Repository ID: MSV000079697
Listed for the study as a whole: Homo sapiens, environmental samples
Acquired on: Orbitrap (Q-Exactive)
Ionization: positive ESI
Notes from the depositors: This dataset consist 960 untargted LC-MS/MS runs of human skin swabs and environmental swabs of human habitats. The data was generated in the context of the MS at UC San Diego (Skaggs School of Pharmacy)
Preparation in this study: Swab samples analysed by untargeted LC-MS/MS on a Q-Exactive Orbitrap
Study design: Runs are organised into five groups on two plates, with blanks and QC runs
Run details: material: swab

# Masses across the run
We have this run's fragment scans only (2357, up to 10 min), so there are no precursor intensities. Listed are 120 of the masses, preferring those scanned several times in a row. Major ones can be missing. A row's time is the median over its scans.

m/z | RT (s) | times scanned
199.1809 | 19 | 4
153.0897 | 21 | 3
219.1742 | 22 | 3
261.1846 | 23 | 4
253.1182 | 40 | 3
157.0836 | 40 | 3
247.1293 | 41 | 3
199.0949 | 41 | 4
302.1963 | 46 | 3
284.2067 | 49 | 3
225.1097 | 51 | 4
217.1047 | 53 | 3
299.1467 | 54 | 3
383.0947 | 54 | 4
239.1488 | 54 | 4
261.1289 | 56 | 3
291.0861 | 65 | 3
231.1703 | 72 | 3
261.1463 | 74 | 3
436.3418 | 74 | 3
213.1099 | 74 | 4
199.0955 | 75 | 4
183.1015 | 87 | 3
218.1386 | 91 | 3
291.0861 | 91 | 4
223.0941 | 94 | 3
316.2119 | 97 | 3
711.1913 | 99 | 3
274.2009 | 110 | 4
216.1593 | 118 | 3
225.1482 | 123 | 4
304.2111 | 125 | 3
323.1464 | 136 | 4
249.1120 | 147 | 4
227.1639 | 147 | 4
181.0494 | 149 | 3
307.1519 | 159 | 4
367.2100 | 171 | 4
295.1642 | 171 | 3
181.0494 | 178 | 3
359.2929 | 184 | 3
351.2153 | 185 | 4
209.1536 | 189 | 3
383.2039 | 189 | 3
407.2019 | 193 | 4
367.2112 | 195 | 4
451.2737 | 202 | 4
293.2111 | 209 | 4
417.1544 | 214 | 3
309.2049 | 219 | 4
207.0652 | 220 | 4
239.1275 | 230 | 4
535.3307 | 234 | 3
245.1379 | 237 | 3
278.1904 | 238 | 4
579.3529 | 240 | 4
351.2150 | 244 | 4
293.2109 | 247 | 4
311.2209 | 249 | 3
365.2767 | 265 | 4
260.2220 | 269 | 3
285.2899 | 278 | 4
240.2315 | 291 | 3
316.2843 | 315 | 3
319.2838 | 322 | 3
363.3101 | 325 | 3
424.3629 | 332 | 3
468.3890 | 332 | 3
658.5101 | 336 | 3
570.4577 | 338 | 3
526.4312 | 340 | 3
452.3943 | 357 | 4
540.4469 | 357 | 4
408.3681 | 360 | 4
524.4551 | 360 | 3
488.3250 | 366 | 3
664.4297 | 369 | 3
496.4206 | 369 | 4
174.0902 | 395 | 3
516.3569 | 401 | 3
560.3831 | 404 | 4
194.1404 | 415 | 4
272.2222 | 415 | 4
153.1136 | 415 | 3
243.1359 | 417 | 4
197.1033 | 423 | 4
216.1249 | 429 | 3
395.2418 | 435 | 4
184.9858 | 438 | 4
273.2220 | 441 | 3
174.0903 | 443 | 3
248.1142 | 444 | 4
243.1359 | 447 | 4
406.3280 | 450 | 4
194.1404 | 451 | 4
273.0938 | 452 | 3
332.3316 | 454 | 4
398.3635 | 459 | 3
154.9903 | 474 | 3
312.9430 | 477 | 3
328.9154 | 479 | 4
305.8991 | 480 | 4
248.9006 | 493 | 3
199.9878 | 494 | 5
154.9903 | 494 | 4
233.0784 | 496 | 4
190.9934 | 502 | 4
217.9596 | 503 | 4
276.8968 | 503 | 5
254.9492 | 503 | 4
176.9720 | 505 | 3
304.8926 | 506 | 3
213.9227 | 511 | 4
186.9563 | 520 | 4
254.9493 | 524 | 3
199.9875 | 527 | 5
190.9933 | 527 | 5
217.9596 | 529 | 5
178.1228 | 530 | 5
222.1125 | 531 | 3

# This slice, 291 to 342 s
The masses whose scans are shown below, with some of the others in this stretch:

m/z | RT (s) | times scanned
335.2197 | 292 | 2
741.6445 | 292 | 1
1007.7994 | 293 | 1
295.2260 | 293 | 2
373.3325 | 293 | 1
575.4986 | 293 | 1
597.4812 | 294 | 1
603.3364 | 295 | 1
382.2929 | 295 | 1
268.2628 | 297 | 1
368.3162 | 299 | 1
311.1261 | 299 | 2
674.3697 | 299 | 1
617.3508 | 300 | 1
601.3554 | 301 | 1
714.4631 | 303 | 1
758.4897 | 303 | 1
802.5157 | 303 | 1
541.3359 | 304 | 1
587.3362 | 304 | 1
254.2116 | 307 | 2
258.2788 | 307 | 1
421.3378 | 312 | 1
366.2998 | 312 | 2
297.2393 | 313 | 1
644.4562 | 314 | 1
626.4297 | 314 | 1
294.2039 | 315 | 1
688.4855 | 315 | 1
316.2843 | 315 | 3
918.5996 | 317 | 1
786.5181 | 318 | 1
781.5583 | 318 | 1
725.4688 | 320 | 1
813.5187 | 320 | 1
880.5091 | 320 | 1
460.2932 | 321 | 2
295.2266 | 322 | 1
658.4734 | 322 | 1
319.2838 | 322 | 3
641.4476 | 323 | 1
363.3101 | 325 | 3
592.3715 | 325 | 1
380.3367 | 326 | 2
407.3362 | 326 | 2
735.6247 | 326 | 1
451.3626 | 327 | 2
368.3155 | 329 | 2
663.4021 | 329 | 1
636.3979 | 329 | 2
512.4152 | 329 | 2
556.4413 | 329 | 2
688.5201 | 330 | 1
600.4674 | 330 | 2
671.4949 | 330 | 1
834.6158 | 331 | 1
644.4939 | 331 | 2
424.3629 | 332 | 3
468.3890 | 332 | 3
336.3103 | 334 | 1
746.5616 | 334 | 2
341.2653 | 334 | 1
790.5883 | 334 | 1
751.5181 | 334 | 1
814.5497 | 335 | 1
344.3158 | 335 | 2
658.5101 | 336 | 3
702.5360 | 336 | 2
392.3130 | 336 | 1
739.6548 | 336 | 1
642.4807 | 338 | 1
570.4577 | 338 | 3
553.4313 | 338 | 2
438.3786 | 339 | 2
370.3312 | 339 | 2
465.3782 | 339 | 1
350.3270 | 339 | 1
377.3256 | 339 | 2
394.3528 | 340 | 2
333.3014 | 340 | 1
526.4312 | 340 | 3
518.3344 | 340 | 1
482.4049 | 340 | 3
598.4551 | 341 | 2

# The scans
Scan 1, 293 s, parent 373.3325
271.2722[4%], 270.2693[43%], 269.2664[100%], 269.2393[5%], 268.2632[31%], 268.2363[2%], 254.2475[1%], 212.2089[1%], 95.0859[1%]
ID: Ion formula probably C21H43N2O3+. What was isolated is the M+2 isotope of that ion.

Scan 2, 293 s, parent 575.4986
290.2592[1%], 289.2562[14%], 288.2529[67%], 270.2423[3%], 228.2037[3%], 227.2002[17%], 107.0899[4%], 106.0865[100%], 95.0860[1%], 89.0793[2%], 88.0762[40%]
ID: Composition C32H67N2O6+; not identified further.
Peak formulas, by exact mass:
- 88.0762 C4H10NO+
- 106.0865 C4H12NO2+
- 227.2002 C14H27O2+
- 288.2529 C16H34NO3+

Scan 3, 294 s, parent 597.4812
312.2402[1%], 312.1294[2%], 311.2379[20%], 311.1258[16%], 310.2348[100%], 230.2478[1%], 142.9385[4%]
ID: Composition C32H66N2NaO6+; not identified further. This ion alone may not settle the call.
Peak formulas, by exact mass:
- 310.2348 C16H33NNaO3+

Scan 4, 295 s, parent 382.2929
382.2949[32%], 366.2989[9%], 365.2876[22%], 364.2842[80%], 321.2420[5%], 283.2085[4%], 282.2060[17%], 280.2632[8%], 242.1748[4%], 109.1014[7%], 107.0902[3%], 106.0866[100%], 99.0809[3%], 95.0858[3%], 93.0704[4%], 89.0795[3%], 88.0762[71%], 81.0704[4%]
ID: Composition C22H40NO4+; not identified further.
Peak formulas, by exact mass:
- 88.0762 C4H10NO+
- 106.0866 C4H12NO2+
- 109.1014 C8H13+
- 242.1748 C13H24NO3+ (C9H16O lost)
- 280.2632 C18H34NO+ (C4H6O3 lost)
- 282.2060 C16H28NO3+ (C6H12O lost)
- 321.2420 C20H33O3+ (C2H7NO lost)
- 364.2842 C22H38NO3+ (H2O lost)
- 382.2949 precursor

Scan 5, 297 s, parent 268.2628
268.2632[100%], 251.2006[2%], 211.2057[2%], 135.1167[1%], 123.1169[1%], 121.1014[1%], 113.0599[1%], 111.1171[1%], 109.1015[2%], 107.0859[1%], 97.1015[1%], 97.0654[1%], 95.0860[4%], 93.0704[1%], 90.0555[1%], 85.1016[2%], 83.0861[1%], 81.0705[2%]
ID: Ion formula probably C17H34NO+. May be an in-source fragment.
Peak formulas, by exact mass:
- 81.0705 C6H9+ (C11H25NO lost)
- 83.0861 C6H11+ (C11H23NO lost)
- 85.1016 C6H13+ (C11H21NO lost)
- 93.0704 C7H9+
- 95.0860 C7H11+ (C10H23NO lost)
- 97.0654 C6H9O+ (C11H25N lost)
- 97.1015 C7H13+ (C10H21NO lost)
- 107.0859 C8H11+
- 109.1015 C8H13+ (C9H21NO lost)
- 111.1171 C8H15+ (C9H19NO lost)
- 121.1014 C9H13+
- 123.1169 C9H15+ (C8H19NO lost)
- 135.1167 C10H15+
- 211.2057 C14H27O+ (C3H7N lost)
- 268.2632 precursor

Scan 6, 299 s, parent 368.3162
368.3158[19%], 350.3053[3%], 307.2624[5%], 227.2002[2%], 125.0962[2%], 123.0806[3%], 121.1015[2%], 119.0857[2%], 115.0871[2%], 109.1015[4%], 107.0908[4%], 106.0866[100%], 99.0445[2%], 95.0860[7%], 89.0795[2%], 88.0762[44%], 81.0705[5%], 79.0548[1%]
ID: Composition C22H42NO3+; not identified further. Class: Fatty Acyls.
Peak formulas, by exact mass:
- 81.0705 C6H9+
- 88.0762 C4H10NO+
- 95.0860 C7H11+
- 106.0866 C4H12NO2+
- 307.2624 C20H35O2+ (C2H7NO lost)
- 368.3158 precursor

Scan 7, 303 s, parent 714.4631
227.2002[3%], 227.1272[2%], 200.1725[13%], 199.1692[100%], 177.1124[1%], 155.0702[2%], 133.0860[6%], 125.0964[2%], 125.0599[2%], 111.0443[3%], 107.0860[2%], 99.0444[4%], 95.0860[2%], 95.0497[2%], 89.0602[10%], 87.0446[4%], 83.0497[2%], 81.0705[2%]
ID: Ion C34H68NO14+, likely [M+NH4]+ of C34H64O14; structure open.
Peak formulas, by exact mass:
- 89.0602 C4H9O2+
- 99.0444 C5H7O2+
- 133.0860 C6H13O3+
- 199.1692 C12H23O2+

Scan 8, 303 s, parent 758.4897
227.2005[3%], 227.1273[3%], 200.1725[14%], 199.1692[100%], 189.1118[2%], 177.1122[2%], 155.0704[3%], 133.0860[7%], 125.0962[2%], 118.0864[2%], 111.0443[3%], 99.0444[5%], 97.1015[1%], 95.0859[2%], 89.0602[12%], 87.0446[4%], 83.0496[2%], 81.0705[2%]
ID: Ion C36H72NO15+, likely [M+NH4]+ of C36H68O15; structure open.
Possible structures for C36H68O15 [M+NH4]+ (probability):
- CCCCCCCCCC(=O)OCCOCCOCCOCCOCCOCCOCCOCCOCCOCCOC(=O)CCCCC(=O)O (0.43)
- none of these (0.57)
Peak formulas, by exact mass:
- 87.0446 C4H7O2+
- 89.0602 C4H9O2+
- 99.0444 C5H7O2+
- 133.0860 C6H13O3+
- 199.1692 C12H23O2+

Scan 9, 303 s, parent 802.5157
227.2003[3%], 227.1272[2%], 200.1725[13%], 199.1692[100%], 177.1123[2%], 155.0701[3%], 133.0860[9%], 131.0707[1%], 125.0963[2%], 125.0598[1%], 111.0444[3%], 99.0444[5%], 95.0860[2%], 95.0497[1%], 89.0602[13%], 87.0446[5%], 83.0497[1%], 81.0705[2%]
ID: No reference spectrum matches. Formula: undetermined. Low-mass fragments fit 133.0860 C6H13O3+, 89.0602 C4H9O2+.

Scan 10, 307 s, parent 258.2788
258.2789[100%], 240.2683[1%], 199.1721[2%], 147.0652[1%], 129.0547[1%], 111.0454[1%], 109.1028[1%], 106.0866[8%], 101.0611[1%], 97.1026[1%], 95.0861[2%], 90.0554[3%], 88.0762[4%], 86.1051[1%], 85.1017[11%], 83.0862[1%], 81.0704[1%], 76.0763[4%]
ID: Composition C16H36NO+; not identified further.
Peak formulas, by exact mass:
- 76.0763 C3H10NO+ (C13H26 lost)
- 81.0704 C6H9+
- 83.0862 C6H11+
- 85.1017 C6H13+ (C10H23NO lost)
- 88.0762 C4H10NO+ (C12H26 lost)
- 95.0861 C7H11+
- 240.2683 C16H34N+ (H2O lost)
- 258.2789 precursor

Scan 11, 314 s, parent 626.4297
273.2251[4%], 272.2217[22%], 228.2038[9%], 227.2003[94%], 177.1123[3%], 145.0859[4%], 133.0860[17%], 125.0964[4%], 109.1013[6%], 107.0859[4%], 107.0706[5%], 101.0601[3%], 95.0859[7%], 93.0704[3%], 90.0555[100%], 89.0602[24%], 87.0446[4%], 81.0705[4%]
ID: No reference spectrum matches. Formula: undetermined. Low-mass fragments fit 133.0860 C6H13O3+, 109.1013 C8H13+, 95.0859 C7H11+, 90.0555 C3H8NO2+, 89.0602 C4H9O2+. Commonly read as 133.0860 (polyethylene glycol unit), 89.0602 (polyethylene glycol unit), though other structures fit.

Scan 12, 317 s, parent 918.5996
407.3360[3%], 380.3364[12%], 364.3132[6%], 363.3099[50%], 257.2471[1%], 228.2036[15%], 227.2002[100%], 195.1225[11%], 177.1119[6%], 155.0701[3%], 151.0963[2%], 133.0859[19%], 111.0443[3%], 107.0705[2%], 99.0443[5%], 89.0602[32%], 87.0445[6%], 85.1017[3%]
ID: Ion formula probably C44H88NO18+. This ion alone may not settle the call.
Peak formulas, by exact mass:
- 87.0445 C4H7O2+
- 89.0602 C4H9O2+
- 99.0443 C5H7O2+
- 133.0859 C6H13O3+
- 177.1119 C8H17O4+
- 195.1225 C8H19O5+
- 227.2002 C14H27O2+
- 363.3099 C20H43O5+

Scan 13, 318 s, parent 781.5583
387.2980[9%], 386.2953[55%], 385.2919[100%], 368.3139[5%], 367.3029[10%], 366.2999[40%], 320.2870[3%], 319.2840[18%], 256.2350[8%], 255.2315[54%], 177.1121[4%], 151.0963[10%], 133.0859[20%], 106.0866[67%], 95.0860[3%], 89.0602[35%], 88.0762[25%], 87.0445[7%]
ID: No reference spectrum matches. Formula: undetermined. Low-mass fragments fit 133.0859 C6H13O3+, 106.0866 C4H12NO2+, 89.0602 C4H9O2+, 88.0762 C4H10NO+, 87.0445 C4H7O2+. Commonly read as 133.0859 (polyethylene glycol unit), 89.0602 (polyethylene glycol unit), though other structures fit.

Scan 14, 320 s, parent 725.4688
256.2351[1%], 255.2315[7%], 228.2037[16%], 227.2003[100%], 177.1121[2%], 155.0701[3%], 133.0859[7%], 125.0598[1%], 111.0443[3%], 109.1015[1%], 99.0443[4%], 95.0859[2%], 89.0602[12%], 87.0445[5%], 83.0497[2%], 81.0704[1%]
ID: Ion formula probably C36H69O14+.
Possible structures for C36H68O14 [M+H]+ (probability):
- CCCCCCCCCCCC(=O)OCCOCCOCCOCCOCCOCCOCCOCCOCCOC(=O)CCCCC(=O)O (0.13)
- none of these (0.87)
Peak formulas, by exact mass:
- 87.0445 C4H7O2+
- 89.0602 C4H9O2+
- 99.0443 C5H7O2+
- 133.0859 C6H13O3+
- 227.2003 C14H27O2+
- 255.2315 C16H31O2+

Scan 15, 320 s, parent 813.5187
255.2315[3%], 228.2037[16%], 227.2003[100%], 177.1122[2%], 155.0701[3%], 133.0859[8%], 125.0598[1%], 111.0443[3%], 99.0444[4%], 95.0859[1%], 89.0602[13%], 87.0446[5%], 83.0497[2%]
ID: Ion formula probably C38H78NaO16+. This ion alone may not settle the call.
Peak formulas, by exact mass:
- 87.0446 C4H7O2+
- 89.0602 C4H9O2+
- 99.0444 C5H7O2+
- 133.0859 C6H13O3+
- 227.2003 C14H27O2+

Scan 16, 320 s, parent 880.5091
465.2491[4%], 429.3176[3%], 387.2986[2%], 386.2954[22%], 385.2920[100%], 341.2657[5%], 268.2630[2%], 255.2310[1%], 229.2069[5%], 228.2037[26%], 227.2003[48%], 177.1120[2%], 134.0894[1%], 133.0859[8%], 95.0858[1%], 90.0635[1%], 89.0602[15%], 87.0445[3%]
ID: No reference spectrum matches. Formula: undetermined. Low-mass fragments fit 133.0859 C6H13O3+, 89.0602 C4H9O2+.

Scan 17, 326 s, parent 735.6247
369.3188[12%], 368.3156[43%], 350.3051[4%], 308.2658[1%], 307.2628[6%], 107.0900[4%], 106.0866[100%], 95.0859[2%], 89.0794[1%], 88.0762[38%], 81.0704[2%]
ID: Composition C44H83N2O6+; not identified further. Class: Fatty Acyls.
Peak formulas, by exact mass:
- 88.0762 C4H10NO+
- 106.0866 C4H12NO2+
- 307.2628 C20H35O2+
- 368.3156 C22H42NO3+

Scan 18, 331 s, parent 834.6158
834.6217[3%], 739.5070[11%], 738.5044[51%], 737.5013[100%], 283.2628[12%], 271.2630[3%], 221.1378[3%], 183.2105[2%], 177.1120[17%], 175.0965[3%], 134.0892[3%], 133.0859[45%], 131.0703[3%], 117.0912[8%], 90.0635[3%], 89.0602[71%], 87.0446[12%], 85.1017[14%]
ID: Ion formula probably C41H88NO15+. This ion alone may not settle the call.
Peak formulas, by exact mass:
- 85.1017 C6H13+
- 87.0446 C4H7O2+
- 89.0602 C4H9O2+
- 117.0912 C6H13O2+
- 133.0859 C6H13O3+
- 177.1120 C8H17O4+
- 283.2628 C18H35O2+
- 834.6217 precursor

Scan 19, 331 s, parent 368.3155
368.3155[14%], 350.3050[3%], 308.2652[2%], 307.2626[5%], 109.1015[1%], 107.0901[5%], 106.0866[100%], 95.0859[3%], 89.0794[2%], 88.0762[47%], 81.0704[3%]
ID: Likely the lipid FA 18:2 amide of diethanolamine (C22H41NO3, [M+H]+).
Peak formulas, by exact mass:
- 88.0762 C4H10NO+
- 106.0866 C4H12NO2+
- 307.2626 C20H35O2+ (C2H7NO lost)
- 368.3155 precursor

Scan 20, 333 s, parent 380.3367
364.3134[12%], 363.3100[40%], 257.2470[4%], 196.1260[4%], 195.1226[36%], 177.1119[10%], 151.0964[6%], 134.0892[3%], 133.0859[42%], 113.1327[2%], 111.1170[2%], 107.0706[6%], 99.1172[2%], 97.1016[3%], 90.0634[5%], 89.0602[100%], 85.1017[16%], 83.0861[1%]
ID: [M+NH4]+ of C20H42O5; probably 3,6,9,12-Tetraoxatetracosan-1-ol, CCCCCCCCCCCCOCCOCCOCCOCCO or a near isomer. Class: Organooxygen compounds.
Peak formulas, by exact mass:
- 85.1017 C6H13+
- 107.0706 C4H11O3+
- 151.0964 C6H15O4+
- 195.1226 C8H19O5+ (C12H27N lost)
- 363.3100 C20H43O5+ (NH3 lost)

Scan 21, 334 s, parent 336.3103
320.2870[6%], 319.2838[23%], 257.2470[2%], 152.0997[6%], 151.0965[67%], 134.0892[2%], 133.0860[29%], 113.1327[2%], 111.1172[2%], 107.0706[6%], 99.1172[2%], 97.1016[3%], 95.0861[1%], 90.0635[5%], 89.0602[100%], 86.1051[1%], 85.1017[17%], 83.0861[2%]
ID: [M+NH4]+ of C18H38O4; probably Triethylene Glycol Monododecyl Ether, CCCCCCCCCCCCOCCOCCOCCO or a near isomer.
Peak formulas, by exact mass:
- 85.1017 C6H13+
- 107.0706 C4H11O3+
- 151.0965 C6H15O4+ (C12H27N lost)
- 319.2838 C18H39O4+ (NH3 lost)

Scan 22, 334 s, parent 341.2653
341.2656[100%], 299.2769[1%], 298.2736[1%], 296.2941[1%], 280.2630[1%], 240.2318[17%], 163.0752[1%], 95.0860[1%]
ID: Appears at about the same time as scan 21, and together they fit one molecule, C18H38O4, as [M+NH4]+ there and [M+Na]+ here. The ion is then C18H38NaO4+.

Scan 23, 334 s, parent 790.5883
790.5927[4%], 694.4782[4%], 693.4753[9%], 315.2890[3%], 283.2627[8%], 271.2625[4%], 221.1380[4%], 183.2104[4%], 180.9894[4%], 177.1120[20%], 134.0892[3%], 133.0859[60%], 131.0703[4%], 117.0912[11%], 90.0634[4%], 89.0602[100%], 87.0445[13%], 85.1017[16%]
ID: Ion C39H84NO14+, likely [M+NH4]+ of C39H80O14; structure open.
Possible structures for C39H80O14 [M+NH4]+ (probability):
- CCCCCCCCCCCCCOCCOCCOCCOCCOCCOCCOCCOCCOCCOCCOCCOCCOCCO (0.45)
- CC(C)CCCCCCCCCCOCCOCCOCCOCCOCCOCCOCCOCCOCCOCCOCCOCCOCCO (0.05)
- none of these (0.50)
Peak formulas, by exact mass:
- 85.1017 C6H13+
- 87.0445 C4H7O2+
- 89.0602 C4H9O2+
- 117.0912 C6H13O2+
- 131.0703 C6H11O3+
- 133.0859 C6H13O3+
- 177.1120 C8H17O4+
- 221.1380 C10H21O5+
- 271.2625 C17H35O2+
- 283.2627 C18H35O2+
- 790.5927 precursor

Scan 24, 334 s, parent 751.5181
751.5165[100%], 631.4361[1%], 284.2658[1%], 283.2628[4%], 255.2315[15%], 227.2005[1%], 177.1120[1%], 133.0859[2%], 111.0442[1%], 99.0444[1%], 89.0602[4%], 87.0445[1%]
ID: Ion C37H76NaO13+, likely [M+Na]+ of C37H76O13; structure open. This ion alone may not settle the call.
Peak formulas, by exact mass:
- 87.0445 C4H7O2+
- 89.0602 C4H9O2+
- 99.0444 C5H7O2+
- 111.0442 C6H7O2+
- 133.0859 C6H13O3+
- 227.2005 C14H27O2+
- 255.2315 C16H31O2+
- 283.2628 C18H35O2+
- 751.5165 precursor

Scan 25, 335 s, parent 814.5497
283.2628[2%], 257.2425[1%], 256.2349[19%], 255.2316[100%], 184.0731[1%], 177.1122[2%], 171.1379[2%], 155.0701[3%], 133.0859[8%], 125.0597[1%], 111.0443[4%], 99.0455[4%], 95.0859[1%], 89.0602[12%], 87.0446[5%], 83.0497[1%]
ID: Ion formula probably C40H80NO15+.
Possible structures for C40H76O15 [M+NH4]+ (probability):
- CCCCCCCCCCCCCC(=O)OCCOCCOCCOCCOCCOCCOCCOCCOCCOCCOC(=O)CCCCC(=O)O (in silico) (0.16)
- none of these (0.84)
Peak formulas, by exact mass:
- 87.0446 C4H7O2+
- 89.0602 C4H9O2+
- 133.0859 C6H13O3+
- 255.2316 C16H31O2+

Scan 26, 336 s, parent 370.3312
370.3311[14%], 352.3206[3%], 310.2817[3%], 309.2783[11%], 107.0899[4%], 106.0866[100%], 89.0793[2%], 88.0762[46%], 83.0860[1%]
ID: C22H43NO3, [M+H]+: FA 18:1 amide of diethanolamine or an isomer (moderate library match).
Peak formulas, by exact mass:
- 88.0762 C4H10NO+
- 106.0866 C4H12NO2+
- 309.2783 C20H37O2+ (C2H7NO lost)
- 352.3206 C22H42NO2+ (H2O lost)
- 370.3311 precursor

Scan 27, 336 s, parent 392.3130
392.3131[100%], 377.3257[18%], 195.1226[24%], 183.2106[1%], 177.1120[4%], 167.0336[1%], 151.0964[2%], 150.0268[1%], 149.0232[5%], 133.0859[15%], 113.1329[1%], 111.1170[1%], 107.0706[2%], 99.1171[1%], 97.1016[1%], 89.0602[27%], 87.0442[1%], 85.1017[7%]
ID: Comes out with scan 26, and the two masses fit one molecule, C22H43NO3, as [M+H]+ there and [M+Na]+ here. Likely the lipid FA 18:1 amide of diethanolamine (C22H43NO3, [M+Na]+). This ion alone may not settle the call.
Peak formulas, by exact mass:
- 85.1017 C6H13+
- 107.0706 C4H11O3+
- 392.3131 precursor

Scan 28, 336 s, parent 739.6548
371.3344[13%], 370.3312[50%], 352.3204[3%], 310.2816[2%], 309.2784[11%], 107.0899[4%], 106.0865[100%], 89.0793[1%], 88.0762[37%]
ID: Comes out with scan 27, and together they fit one molecule, C22H43NO3, as [M+Na]+ there and [2M+H]+ here. So this ion is probably C44H87N2O6+.
Peak formulas, by exact mass:
- 88.0762 C4H10NO+
- 106.0865 C4H12NO2+
- 309.2784 C20H37O2+
- 370.3312 C22H44NO3+

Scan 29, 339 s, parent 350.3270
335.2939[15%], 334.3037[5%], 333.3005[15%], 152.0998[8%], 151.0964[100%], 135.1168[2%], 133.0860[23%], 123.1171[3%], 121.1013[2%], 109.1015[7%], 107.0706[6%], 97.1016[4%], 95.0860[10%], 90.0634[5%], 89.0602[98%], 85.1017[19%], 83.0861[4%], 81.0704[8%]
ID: Ion C19H44NO4+, likely [M+NH4]+ of C19H40O4; structure open.
Possible structures for C19H40O4 [M+NH4]+ (probability):
- 2-[2-(2-tridecoxyethoxy)ethoxy]ethanol, CCCCCCCCCCCCCOCCOCCOCCO (0.50)
- 2-[2-(2-tridecan-2-yloxyethoxy)ethoxy]ethanol, CCCCCCCCCCCC(C)OCCOCCOCCO (0.09)
- none of these (0.41)
Peak formulas, by exact mass:
- 81.0704 C6H9+
- 83.0861 C6H11+
- 85.1017 C6H13+
- 95.0860 C7H11+
- 107.0706 C4H11O3+
- 109.1015 C8H13+
- 151.0964 C6H15O4+ (C13H29N lost)
- 333.3005 C19H41O4+ (NH3 lost)

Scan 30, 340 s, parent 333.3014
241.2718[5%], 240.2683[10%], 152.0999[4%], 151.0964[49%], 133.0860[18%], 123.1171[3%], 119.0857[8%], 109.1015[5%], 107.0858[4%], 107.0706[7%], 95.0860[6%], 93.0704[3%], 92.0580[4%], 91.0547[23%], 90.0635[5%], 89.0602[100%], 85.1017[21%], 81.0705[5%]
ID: Comes out with scan 29, and together they fit one molecule, C19H40O4, as [M+NH4]+ there and [M+H]+ here. Tentatively 2-[2-(2-tridecoxyethoxy)ethoxy]ethanol, CCCCCCCCCCCCCOCCOCCOCCO or a related isomer (C19H40O4, [M+H]+).
Peak formulas, by exact mass:
- 81.0705 C6H9+
- 85.1017 C6H13+
- 91.0547 C7H7+
- 95.0860 C7H11+
- 107.0706 C4H11O3+
- 109.1015 C8H13+
- 119.0857 C9H11+
- 151.0964 C6H15O4+ (C13H26 lost)

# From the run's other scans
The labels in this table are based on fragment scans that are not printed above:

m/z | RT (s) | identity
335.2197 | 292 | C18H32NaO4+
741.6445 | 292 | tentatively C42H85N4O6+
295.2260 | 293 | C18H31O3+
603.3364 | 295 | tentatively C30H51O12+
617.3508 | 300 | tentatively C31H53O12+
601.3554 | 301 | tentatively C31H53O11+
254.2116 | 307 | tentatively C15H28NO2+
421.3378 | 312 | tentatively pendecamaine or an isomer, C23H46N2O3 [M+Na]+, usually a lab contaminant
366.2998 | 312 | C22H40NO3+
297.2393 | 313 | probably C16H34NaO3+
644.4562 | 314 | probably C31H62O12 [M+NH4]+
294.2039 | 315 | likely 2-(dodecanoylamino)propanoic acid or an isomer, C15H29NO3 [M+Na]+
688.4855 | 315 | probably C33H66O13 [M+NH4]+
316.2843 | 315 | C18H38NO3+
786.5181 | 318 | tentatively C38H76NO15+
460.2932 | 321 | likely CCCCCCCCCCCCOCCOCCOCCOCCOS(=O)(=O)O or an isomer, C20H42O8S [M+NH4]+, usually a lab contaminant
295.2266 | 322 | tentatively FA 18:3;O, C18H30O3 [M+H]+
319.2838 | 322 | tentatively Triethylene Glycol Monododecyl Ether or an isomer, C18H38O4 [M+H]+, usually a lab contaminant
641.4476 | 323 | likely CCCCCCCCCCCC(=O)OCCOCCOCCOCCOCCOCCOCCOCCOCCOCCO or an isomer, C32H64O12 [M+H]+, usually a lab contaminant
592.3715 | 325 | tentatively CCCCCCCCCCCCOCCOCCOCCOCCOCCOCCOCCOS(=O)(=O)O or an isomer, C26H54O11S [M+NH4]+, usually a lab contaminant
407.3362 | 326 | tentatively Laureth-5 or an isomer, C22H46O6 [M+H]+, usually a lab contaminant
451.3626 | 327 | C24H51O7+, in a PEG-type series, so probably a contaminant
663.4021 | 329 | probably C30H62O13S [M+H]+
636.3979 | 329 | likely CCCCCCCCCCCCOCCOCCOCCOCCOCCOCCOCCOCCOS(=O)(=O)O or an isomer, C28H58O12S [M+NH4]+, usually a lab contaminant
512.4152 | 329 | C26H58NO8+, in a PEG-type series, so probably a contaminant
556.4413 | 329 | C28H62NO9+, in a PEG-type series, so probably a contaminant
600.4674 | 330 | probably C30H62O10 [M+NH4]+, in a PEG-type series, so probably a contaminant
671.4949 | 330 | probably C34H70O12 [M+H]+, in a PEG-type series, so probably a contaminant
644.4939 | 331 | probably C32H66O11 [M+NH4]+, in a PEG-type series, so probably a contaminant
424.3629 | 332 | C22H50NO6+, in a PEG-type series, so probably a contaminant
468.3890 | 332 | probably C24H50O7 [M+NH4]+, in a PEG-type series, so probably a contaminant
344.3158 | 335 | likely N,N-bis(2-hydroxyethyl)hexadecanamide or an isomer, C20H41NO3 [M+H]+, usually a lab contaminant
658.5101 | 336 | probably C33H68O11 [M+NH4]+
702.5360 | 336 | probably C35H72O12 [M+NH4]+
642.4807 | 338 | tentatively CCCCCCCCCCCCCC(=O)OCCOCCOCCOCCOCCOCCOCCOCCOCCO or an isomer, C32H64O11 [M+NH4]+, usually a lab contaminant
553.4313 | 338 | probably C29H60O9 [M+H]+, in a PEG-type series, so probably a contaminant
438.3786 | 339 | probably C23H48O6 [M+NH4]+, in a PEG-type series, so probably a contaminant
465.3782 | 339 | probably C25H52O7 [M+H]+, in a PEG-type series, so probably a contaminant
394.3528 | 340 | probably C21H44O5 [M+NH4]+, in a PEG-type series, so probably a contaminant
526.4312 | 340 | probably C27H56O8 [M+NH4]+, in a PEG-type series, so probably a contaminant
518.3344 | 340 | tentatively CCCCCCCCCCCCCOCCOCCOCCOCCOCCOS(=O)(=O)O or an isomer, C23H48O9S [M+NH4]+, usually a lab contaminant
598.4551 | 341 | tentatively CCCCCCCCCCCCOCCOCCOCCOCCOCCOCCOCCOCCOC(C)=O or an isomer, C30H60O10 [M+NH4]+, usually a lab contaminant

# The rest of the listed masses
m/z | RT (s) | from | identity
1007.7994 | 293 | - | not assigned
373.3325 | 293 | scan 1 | perhaps an isotope peak of C21H43N2O3+
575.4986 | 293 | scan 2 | C32H67N2O6+
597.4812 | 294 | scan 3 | probably C32H66N2NaO6+
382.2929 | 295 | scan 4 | C22H40NO4+
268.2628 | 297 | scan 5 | tentatively C17H34NO+
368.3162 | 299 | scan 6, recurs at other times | C22H42NO3+ (perhaps background, or a peak's tail)
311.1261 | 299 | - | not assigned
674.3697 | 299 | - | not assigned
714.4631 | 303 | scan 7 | probably C34H64O14 [M+NH4]+
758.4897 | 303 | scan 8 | probably C36H68O15 [M+NH4]+
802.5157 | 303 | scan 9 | not assigned
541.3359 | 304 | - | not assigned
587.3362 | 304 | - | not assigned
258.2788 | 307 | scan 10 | C16H36NO+
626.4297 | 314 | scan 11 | not assigned
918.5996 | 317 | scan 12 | tentatively C44H88NO18+
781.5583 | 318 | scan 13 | not assigned
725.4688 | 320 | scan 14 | tentatively C36H69O14+
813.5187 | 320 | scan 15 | tentatively C38H78NaO16+
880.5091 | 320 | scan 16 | not assigned
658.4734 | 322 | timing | probably [M+NH4]+ of the molecule that gives 641.4476 (C32H64O12), usually a lab contaminant
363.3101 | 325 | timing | probably [M+H]+ of the molecule that gives 380.3367 (likely 3,6,9,12-Tetraoxatetracosan-1-ol or an isomer), usually a lab contaminant
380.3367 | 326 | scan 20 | likely 3,6,9,12-Tetraoxatetracosan-1-ol or an isomer, C20H42O5 [M+NH4]+, usually a lab contaminant
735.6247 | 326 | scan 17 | C44H83N2O6+
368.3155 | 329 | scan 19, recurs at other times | likely FA 18:2 amide of diethanolamine, C22H41NO3 [M+H]+, usually a lab contaminant (perhaps background, or a peak's tail)
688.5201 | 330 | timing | probably [M+NH4]+ of the molecule that gives 671.4949 (C34H70O12), in a PEG-type series, so probably a contaminant
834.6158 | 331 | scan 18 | tentatively C41H88NO15+
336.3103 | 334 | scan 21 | likely Triethylene Glycol Monododecyl Ether or an isomer, C18H38O4 [M+NH4]+, usually a lab contaminant
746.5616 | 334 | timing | probably [M+NH4]+ of the molecule that gives 751.5181 (C37H76O13)
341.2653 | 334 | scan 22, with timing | probably [M+Na]+ of the molecule that gives 336.3103 (likely Triethylene Glycol Monododecyl Ether or an isomer), usually a lab contaminant
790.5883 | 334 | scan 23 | probably C39H80O14 [M+NH4]+
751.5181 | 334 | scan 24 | probably C37H76O13 [M+Na]+
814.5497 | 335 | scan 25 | tentatively C40H80NO15+
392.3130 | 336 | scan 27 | likely FA 18:1 amide of diethanolamine, C22H43NO3 [M+Na]+, usually a lab contaminant
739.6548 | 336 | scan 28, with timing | probably [2M+H]+ of the molecule that gives 392.3130 (likely FA 18:1 amide of diethanolamine), usually a lab contaminant
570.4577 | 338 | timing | probably [M+NH4]+ of the molecule that gives 553.4313 (C29H60O9), in a PEG-type series, so probably a contaminant
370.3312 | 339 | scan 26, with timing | probably [M+H]+ of the molecule that gives 392.3130 (likely FA 18:1 amide of diethanolamine), usually a lab contaminant
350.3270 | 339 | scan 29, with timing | probably [M+NH4]+ of the molecule that gives 333.3014 (tentatively 2-[2-(2-tridecoxyethoxy)ethoxy]ethanol or an isomer), usually a lab contaminant
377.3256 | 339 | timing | probably [M+H]+ of the molecule that gives 394.3528 (C21H44O5), in a PEG-type series, so probably a contaminant
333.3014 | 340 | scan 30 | tentatively 2-[2-(2-tridecoxyethoxy)ethoxy]ethanol or an isomer, C19H40O4 [M+H]+, usually a lab contaminant
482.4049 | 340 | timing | probably [M+NH4]+ of the molecule that gives 465.3782 (C25H52O7), in a PEG-type series, so probably a contaminant

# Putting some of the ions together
- At 323 s, 2 masses probably come from one molecule, likely CCCCCCCCCCCC(=O)OCCOCCOCCOCCOCCOCCOCCOCCOCCOCCO or an isomer (C32H64O12), usually a lab contaminant: 641.4476 [M+H]+ and 658.4734 [M+NH4]+.
- At 326 s, 2 masses probably come from one molecule, likely 3,6,9,12-Tetraoxatetracosan-1-ol or an isomer (C20H42O5), usually a lab contaminant: 380.3367 [M+NH4]+ and 363.3101 [M+H]+.
- At 330 s, 2 masses probably come from one molecule, C34H70O12, in a PEG-type series, so probably a contaminant: 671.4949 [M+H]+ and 688.5201 [M+NH4]+.
- At 334 s, 2 masses probably come from one molecule, likely Triethylene Glycol Monododecyl Ether or an isomer (C18H38O4), usually a lab contaminant: 336.3103 [M+NH4]+ and 341.2653 [M+Na]+.
- At 334 s, 2 masses probably come from one molecule, C37H76O13: 751.5181 [M+Na]+ and 746.5616 [M+NH4]+.
- At 336 s, 3 masses probably come from one molecule, likely FA 18:1 amide of diethanolamine (C22H43NO3), usually a lab contaminant: 392.3130 [M+Na]+, 370.3312 [M+H]+ and 739.6548 [2M+H]+.
- At 338 s, 2 masses probably come from one molecule, C29H60O9, in a PEG-type series, so probably a contaminant: 553.4313 [M+H]+ and 570.4577 [M+NH4]+.
- At 339 s, 2 masses probably come from one molecule, C25H52O7, in a PEG-type series, so probably a contaminant: 465.3782 [M+H]+ and 482.4049 [M+NH4]+.
- At 340 s, 2 masses probably come from one molecule, C21H44O5, in a PEG-type series, so probably a contaminant: 394.3528 [M+NH4]+ and 377.3256 [M+H]+.
- At 340 s, 2 masses probably come from one molecule, tentatively 2-[2-(2-tridecoxyethoxy)ethoxy]ethanol or an isomer (C19H40O4), usually a lab contaminant: 333.3014 [M+H]+ and 350.3270 [M+NH4]+.